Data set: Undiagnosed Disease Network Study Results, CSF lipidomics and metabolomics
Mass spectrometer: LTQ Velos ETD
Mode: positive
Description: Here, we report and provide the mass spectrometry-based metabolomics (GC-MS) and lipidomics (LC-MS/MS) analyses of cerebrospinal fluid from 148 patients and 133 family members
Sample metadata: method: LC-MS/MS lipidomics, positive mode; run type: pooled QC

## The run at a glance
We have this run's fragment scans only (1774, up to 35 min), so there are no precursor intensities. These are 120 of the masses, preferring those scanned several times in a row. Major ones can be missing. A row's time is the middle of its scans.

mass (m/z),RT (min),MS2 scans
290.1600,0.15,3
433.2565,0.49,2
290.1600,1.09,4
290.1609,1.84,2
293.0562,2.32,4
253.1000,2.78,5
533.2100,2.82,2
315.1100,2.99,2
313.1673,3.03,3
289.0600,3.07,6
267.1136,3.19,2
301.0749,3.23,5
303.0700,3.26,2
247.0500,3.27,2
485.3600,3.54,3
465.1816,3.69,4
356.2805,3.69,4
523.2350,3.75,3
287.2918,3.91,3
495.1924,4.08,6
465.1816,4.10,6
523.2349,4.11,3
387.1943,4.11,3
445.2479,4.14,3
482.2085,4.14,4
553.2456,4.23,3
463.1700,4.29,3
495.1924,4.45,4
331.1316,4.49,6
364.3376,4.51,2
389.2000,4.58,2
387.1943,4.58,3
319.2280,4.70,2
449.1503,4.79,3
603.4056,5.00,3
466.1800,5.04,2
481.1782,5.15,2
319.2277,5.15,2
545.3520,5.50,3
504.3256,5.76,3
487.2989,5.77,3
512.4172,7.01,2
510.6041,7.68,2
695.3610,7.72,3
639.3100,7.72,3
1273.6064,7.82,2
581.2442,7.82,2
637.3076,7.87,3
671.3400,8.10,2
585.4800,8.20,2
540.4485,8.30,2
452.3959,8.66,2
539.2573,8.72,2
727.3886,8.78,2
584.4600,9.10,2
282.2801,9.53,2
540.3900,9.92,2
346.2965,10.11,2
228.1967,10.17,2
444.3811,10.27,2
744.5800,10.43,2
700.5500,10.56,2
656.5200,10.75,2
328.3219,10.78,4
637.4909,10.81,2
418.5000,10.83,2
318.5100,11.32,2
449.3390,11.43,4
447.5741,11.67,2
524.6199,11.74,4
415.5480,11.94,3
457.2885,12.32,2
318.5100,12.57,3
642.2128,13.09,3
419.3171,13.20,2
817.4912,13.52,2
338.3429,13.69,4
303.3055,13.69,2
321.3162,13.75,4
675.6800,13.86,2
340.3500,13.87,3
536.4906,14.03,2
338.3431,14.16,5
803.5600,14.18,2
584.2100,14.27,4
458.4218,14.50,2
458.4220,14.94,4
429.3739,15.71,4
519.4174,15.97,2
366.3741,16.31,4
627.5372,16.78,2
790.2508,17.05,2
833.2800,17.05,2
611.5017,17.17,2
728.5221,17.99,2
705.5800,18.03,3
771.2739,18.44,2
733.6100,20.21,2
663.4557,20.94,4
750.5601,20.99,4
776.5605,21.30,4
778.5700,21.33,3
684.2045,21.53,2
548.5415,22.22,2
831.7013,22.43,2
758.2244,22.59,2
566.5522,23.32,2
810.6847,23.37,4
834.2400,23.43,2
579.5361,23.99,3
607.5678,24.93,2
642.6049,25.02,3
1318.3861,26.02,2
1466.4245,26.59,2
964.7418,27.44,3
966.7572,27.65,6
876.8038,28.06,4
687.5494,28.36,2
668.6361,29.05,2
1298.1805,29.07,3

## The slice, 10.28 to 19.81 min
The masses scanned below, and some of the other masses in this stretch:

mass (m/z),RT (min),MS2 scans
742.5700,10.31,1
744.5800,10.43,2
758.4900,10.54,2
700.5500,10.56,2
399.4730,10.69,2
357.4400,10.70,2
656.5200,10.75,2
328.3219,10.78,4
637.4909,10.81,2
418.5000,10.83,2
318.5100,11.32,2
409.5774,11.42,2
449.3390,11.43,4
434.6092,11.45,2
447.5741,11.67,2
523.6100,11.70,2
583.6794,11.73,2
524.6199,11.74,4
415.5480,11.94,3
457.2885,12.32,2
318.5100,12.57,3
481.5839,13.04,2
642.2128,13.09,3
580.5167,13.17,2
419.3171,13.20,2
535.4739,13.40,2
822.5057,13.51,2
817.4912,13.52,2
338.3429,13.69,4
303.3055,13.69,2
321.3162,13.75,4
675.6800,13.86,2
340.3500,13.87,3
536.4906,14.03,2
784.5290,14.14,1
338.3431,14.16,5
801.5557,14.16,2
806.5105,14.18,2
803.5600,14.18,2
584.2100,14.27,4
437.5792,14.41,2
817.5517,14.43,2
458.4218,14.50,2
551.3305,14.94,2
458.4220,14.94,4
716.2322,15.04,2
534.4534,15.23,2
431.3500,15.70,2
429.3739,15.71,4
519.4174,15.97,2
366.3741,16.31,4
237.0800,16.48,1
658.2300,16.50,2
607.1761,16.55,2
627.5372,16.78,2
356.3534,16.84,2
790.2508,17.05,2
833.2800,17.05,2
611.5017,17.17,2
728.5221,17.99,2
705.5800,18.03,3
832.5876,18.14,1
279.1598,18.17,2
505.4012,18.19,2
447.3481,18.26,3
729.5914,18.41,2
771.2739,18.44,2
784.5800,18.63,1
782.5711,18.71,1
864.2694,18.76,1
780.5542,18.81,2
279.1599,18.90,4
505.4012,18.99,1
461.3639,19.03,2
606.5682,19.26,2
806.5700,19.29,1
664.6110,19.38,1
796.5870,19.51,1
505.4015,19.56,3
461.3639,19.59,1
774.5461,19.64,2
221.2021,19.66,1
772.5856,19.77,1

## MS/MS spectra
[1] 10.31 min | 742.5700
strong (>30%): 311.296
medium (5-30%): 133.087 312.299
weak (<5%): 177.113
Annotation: Tentatively CCCCCCCCCCCCCCCCCC(=O)OCCOCCOCCOCCOCCOCCOCCOCCOCCOCCO or a related isomer (C38H76O12, [M+NH4]+). (p = 0.69) Likely class: Fatty Acyls.

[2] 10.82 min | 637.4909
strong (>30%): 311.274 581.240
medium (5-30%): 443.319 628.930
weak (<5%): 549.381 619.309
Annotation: Tentatively CCCCCCCCCCCCCCCCCC(=O)OCCOCCOCCOCCOCCOCCOCCOCCO or a related isomer (C34H68O10, [M+H]+). (p = 0.51) Likely class: Fatty Acyls. This scan alone may not settle the call.

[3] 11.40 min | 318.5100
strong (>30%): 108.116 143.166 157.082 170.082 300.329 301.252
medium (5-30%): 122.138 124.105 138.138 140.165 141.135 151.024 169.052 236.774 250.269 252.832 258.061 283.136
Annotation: No formula scored well. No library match.

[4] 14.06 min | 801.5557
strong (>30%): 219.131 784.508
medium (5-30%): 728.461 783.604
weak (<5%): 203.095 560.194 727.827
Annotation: Best ion formula, uncertain: C48H73N4O6+. This scan alone may not settle the call. Some main peaks are unassigned, so the spectrum may be mixed.

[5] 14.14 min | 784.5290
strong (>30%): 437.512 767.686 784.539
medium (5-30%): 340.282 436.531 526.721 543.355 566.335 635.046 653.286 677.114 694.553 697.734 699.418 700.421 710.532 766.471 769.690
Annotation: Best ion formula, uncertain: C48H70N3O6+. This ion alone may not settle the call.

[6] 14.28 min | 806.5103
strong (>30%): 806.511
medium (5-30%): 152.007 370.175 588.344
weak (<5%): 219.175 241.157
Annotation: Assigned product ions: 370.175 C18H25N3NaO4+, 241.157 C15H22NaO+, 219.175 C15H23O+, 152.007 C3H3N3NaO3+. Tentatively CC(C)Cc1cc(Cn2c(=O)n(Cc3cc(CC(C)C)c(O)c(C(C)(C)C)c3)c(=O)n(Cc3cc(CC(C)C)c(O)c(C(C)(C)C)c3)c2=O)cc(C(C)(C)C)c1O or a related isomer (C48H69N3O6, [M+Na]+). (p = 0.51)

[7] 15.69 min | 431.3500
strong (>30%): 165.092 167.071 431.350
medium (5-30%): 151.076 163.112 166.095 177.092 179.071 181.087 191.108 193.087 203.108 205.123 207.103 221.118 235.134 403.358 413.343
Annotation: Best formula C23H46N2O5 as [M+H]+; not identified further.

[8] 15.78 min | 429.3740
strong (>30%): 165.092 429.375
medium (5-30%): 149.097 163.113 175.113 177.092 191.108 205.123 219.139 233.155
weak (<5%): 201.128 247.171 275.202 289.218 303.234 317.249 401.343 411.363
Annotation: Fragment formulas: 205.123 C13H17O2+, 165.092 C10H13O2+, 163.113 C11H15O+. Ion formula C29H49O2+; adduct and structure open. (p = 0.95) Likely class: Prenol lipids.

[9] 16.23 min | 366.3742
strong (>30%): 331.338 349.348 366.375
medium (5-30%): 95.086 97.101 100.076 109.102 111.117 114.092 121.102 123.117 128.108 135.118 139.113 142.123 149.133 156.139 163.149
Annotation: Fragment formulas: 349.348 C24H45O+, 331.338 C24H43+. C24H48NO+; most likely C24H47NO as [M+H]+. No structure assigned. (p = 0.98) Likely class: Fatty Acyls.

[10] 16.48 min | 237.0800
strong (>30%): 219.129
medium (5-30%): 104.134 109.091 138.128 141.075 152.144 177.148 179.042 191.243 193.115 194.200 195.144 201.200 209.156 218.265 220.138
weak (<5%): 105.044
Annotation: No formula scored well. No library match.

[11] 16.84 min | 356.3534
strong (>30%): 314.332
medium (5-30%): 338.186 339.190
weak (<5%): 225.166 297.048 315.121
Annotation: Ion formula C22H46NO2+; adduct and structure open. Some main peaks are unassigned, so the spectrum may be mixed.

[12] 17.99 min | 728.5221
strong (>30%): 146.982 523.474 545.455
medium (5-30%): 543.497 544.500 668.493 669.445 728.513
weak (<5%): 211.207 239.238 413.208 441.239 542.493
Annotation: Fragments: 545.455 C33H62NaO4+, 523.474 C33H63O4+, 441.239 C21H39NaO6P+, 146.982 C2H5NaO4P+. C38H76NNaO8P+; most likely C38H76NO8P as [M+Na]+. No structure assigned. (p = 0.89) Likely class: Glycerophospholipids.

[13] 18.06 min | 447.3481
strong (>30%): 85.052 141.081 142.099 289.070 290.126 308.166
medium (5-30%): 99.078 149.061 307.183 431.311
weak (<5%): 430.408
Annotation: Best ion formula, uncertain: C28H47O4+. Some main peaks are unassigned, so the spectrum may be mixed.

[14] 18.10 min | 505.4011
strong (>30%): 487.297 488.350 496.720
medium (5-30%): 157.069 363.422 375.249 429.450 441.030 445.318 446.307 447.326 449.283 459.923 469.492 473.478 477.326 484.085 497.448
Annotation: Best ion formula, uncertain: C30H53N2O4+. This scan alone may not settle the call.

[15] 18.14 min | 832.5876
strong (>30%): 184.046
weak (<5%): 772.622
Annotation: Best ion formula, uncertain: C48H83NO8P+. This scan alone may not settle the call.

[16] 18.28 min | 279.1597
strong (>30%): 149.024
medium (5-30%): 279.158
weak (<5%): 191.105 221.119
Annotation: C16H23O4+; most likely C16H22O4 as [M+H]+. No structure assigned. (p = 0.78) Likely class: Benzene and substituted derivatives.

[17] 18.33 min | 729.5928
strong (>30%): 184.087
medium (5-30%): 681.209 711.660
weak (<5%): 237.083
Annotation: C41H82N2O6P+; most likely C41H81N2O6P as [M+H]+. No structure assigned. (p = 0.76)

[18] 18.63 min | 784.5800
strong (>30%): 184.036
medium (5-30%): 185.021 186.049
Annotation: Best ion formula, uncertain: C44H81NO8P+. What was isolated is the M+2 isotope of that ion.

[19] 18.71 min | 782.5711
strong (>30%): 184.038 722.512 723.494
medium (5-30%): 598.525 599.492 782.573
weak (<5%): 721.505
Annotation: Best ion formula, uncertain: C44H81NO8P+. This scan alone may not settle the call.

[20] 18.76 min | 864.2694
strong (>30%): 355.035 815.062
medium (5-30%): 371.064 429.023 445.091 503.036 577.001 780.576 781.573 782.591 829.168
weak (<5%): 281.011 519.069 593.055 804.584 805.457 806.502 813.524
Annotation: Reads as siloxane background ion. This scan alone may not settle the call. (p = 0.93)

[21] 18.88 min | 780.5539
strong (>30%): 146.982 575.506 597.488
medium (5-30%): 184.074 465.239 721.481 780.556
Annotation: Losses from the precursor: C3H9N to 721.481. Assigned product ions: 575.506 C37H67O4+, 146.982 C2H5NaO4P+. C42H80NNaO8P+; most likely C42H80NO8P as [M+Na]+. No structure assigned. (p = 0.83) Likely class: Glycerophospholipids.

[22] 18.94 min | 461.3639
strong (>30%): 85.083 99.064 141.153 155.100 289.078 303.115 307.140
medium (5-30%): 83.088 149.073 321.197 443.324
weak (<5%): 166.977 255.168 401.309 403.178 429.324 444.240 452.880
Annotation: Best ion formula, uncertain: C29H49O4+. This scan alone may not settle the call. Some main peaks are unassigned, so the spectrum may be mixed.

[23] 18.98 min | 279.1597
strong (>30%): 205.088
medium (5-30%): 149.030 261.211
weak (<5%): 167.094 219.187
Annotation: Ion formula C16H23O4+; adduct and structure open. This scan alone may not settle the call.

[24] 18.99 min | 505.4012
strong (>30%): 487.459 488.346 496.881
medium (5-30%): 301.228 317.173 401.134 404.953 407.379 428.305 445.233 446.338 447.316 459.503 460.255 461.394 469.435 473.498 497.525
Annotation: Best ion formula, uncertain: C30H53N2O4+. This scan alone may not settle the call.

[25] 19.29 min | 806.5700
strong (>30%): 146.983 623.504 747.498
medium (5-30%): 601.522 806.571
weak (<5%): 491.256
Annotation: Losses from the precursor: C3H9N to 747.498. Best ion formula, uncertain: C44H82NNaO8P+. (p = 0.73) Likely class: Glycerophospholipids. This scan alone may not settle the call.

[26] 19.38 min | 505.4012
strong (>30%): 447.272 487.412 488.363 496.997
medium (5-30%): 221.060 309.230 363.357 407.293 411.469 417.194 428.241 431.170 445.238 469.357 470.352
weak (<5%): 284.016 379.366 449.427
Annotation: Best ion formula, uncertain: C30H53N2O4+. This scan alone may not settle the call.

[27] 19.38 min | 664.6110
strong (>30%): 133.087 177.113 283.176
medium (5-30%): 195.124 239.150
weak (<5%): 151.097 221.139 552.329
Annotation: Best ion formula, uncertain: C38H82NO7+. (p = 0.58).
Possible structures for C38H78O7 [M+NH4]+ (probability): CCCCCCCCCCCCCCCCCCCCCCCCCCOCCOCCOCCOCCOCCOCCO (in silico) 19%; other 81%

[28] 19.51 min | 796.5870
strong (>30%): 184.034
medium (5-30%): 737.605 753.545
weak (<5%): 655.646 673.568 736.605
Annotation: Best ion formula, uncertain: C45H83NO8P+.

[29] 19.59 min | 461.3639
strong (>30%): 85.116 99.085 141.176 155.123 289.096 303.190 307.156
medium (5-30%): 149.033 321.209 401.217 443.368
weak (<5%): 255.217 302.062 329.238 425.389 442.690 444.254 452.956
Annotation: Ion formula C29H49O4+; adduct and structure open. This scan alone may not settle the call. Some main peaks are unassigned, so the spectrum may be mixed.

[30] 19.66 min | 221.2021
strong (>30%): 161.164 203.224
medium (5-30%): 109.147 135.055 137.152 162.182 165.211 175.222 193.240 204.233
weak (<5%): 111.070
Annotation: Best ion formula, uncertain: C14H25N2+. This scan alone may not settle the call.

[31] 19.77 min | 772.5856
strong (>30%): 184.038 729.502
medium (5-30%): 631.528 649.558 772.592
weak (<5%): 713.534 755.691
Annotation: C43H83NO8P+; most likely C43H82NO8P as [M+H]+. No structure assigned. (p = 0.87) Likely class: Glycerophospholipids. This scan alone may not settle the call.

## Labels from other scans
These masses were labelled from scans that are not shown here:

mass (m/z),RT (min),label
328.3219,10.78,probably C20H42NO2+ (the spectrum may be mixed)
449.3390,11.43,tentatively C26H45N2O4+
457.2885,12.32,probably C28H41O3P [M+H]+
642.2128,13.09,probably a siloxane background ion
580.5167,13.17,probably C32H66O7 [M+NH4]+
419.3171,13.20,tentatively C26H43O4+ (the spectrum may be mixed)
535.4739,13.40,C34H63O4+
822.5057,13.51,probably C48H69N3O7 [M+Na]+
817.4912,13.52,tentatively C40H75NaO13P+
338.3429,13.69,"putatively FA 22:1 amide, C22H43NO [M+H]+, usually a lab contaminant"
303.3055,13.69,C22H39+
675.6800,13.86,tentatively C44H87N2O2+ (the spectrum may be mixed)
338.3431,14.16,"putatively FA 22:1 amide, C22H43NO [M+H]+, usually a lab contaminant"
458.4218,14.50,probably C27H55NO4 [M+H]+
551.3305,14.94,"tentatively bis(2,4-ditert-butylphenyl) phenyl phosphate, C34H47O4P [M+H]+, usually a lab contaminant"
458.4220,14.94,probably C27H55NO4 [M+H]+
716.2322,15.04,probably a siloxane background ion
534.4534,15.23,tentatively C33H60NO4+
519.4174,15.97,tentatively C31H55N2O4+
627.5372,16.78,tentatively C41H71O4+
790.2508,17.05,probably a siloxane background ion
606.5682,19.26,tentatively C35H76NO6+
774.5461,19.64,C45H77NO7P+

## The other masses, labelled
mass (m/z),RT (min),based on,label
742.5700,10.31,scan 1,"tentatively CCCCCCCCCCCCCCCCCC(=O)OCCOCCOCCOCCOCCOCCOCCOCCOCCOCCO or an isomer, C38H76O12 [M+NH4]+, usually a lab contaminant"
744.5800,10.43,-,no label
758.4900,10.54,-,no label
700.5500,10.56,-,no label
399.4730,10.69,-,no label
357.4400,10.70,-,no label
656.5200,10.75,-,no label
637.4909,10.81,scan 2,"tentatively CCCCCCCCCCCCCCCCCC(=O)OCCOCCOCCOCCOCCOCCOCCOCCO or an isomer, C34H68O10 [M+H]+, usually a lab contaminant"
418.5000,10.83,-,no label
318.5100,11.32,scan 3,no label
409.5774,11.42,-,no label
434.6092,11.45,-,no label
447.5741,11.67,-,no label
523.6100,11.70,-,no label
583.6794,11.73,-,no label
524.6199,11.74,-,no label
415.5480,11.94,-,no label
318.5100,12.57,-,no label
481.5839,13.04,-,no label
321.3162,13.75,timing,"probably [M+H-NH3]+ of the molecule that gives 338.3429 (putatively FA 22:1 amide), usually a lab contaminant"
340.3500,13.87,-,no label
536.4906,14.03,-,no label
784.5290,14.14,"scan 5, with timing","probably [M+H]+ of the molecule that gives 806.5105 (C48H69N3O6), usually a lab contaminant"
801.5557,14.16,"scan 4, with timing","probably [M+NH4]+ of the molecule that gives 806.5105 (C48H69N3O6), usually a lab contaminant"
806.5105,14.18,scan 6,"tentatively CC(C)Cc1cc(Cn2c(=O)n(Cc3cc(CC(C)C)c(O)c(C(C)(C)C)c3)c(=O)n(Cc3cc(CC(C)C)c(O)c(C(C)(C)C)c3)c2=O)cc(C(C)(C)C)c1O or an isomer, C48H69N3O6 [M+Na]+, usually a lab contaminant"
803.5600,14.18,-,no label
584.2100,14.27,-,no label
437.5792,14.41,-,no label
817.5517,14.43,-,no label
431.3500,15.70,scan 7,probably C23H46N2O5 [M+H]+
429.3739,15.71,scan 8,C29H49O2+
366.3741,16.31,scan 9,probably C24H47NO [M+H]+
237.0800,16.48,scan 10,no label
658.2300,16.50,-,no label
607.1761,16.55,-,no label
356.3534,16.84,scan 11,probably C22H46NO2+ (the spectrum may be mixed)
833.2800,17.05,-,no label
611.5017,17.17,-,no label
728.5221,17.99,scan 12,probably C38H76NO8P [M+Na]+
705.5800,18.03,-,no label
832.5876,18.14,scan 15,tentatively C48H83NO8P+
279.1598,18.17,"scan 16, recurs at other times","probably C16H22O4 [M+H]+ (perhaps background, or a peak's tail)"
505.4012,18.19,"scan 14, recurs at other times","tentatively C30H53N2O4+ (perhaps background, or a peak's tail)"
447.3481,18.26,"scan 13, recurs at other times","tentatively C28H47O4+ (the spectrum may be mixed) (perhaps background, or a peak's tail)"
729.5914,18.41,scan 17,probably C41H81N2O6P [M+H]+
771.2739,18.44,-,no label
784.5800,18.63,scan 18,perhaps an isotope peak of C44H81NO8P+
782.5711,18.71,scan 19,tentatively C44H81NO8P+
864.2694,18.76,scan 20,probably a siloxane background ion
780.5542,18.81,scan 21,probably C42H80NO8P [M+Na]+
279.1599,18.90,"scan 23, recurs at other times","probably C16H23O4+ (perhaps background, or a peak's tail)"
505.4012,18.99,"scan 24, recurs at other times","tentatively C30H53N2O4+ (perhaps background, or a peak's tail)"
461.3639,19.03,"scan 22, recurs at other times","tentatively C29H49O4+ (the spectrum may be mixed) (perhaps background, or a peak's tail)"
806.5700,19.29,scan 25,tentatively C44H82NNaO8P+
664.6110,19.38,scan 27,tentatively C38H82NO7+
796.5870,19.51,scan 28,tentatively C45H83NO8P+
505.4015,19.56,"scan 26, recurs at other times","tentatively C30H53N2O4+ (perhaps background, or a peak's tail)"
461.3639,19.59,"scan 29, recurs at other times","probably C29H49O4+ (the spectrum may be mixed) (perhaps background, or a peak's tail)"
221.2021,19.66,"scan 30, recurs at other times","tentatively C14H25N2+ (perhaps background, or a peak's tail)"
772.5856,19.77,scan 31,probably C43H82NO8P [M+H]+

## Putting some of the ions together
- At 13.69 min, 2 masses probably come from one molecule, putatively FA 22:1 amide (C22H43NO), usually a lab contaminant: 338.3429 [M+H]+ and 321.3162 [M+H-NH3]+.
- At 14.18 min, 3 masses probably come from one molecule, tentatively CC(C)Cc1cc(Cn2c(=O)n(Cc3cc(CC(C)C)c(O)c(C(C)(C)C)c3)c(=O)n(Cc3cc(CC(C)C)c(O)c(C(C)(C)C)c3)c2=O)cc(C(C)(C)C)c1O or an isomer (C48H69N3O6), usually a lab contaminant: 806.5105 [M+Na]+, 784.5290 [M+H]+ and 801.5557 [M+NH4]+.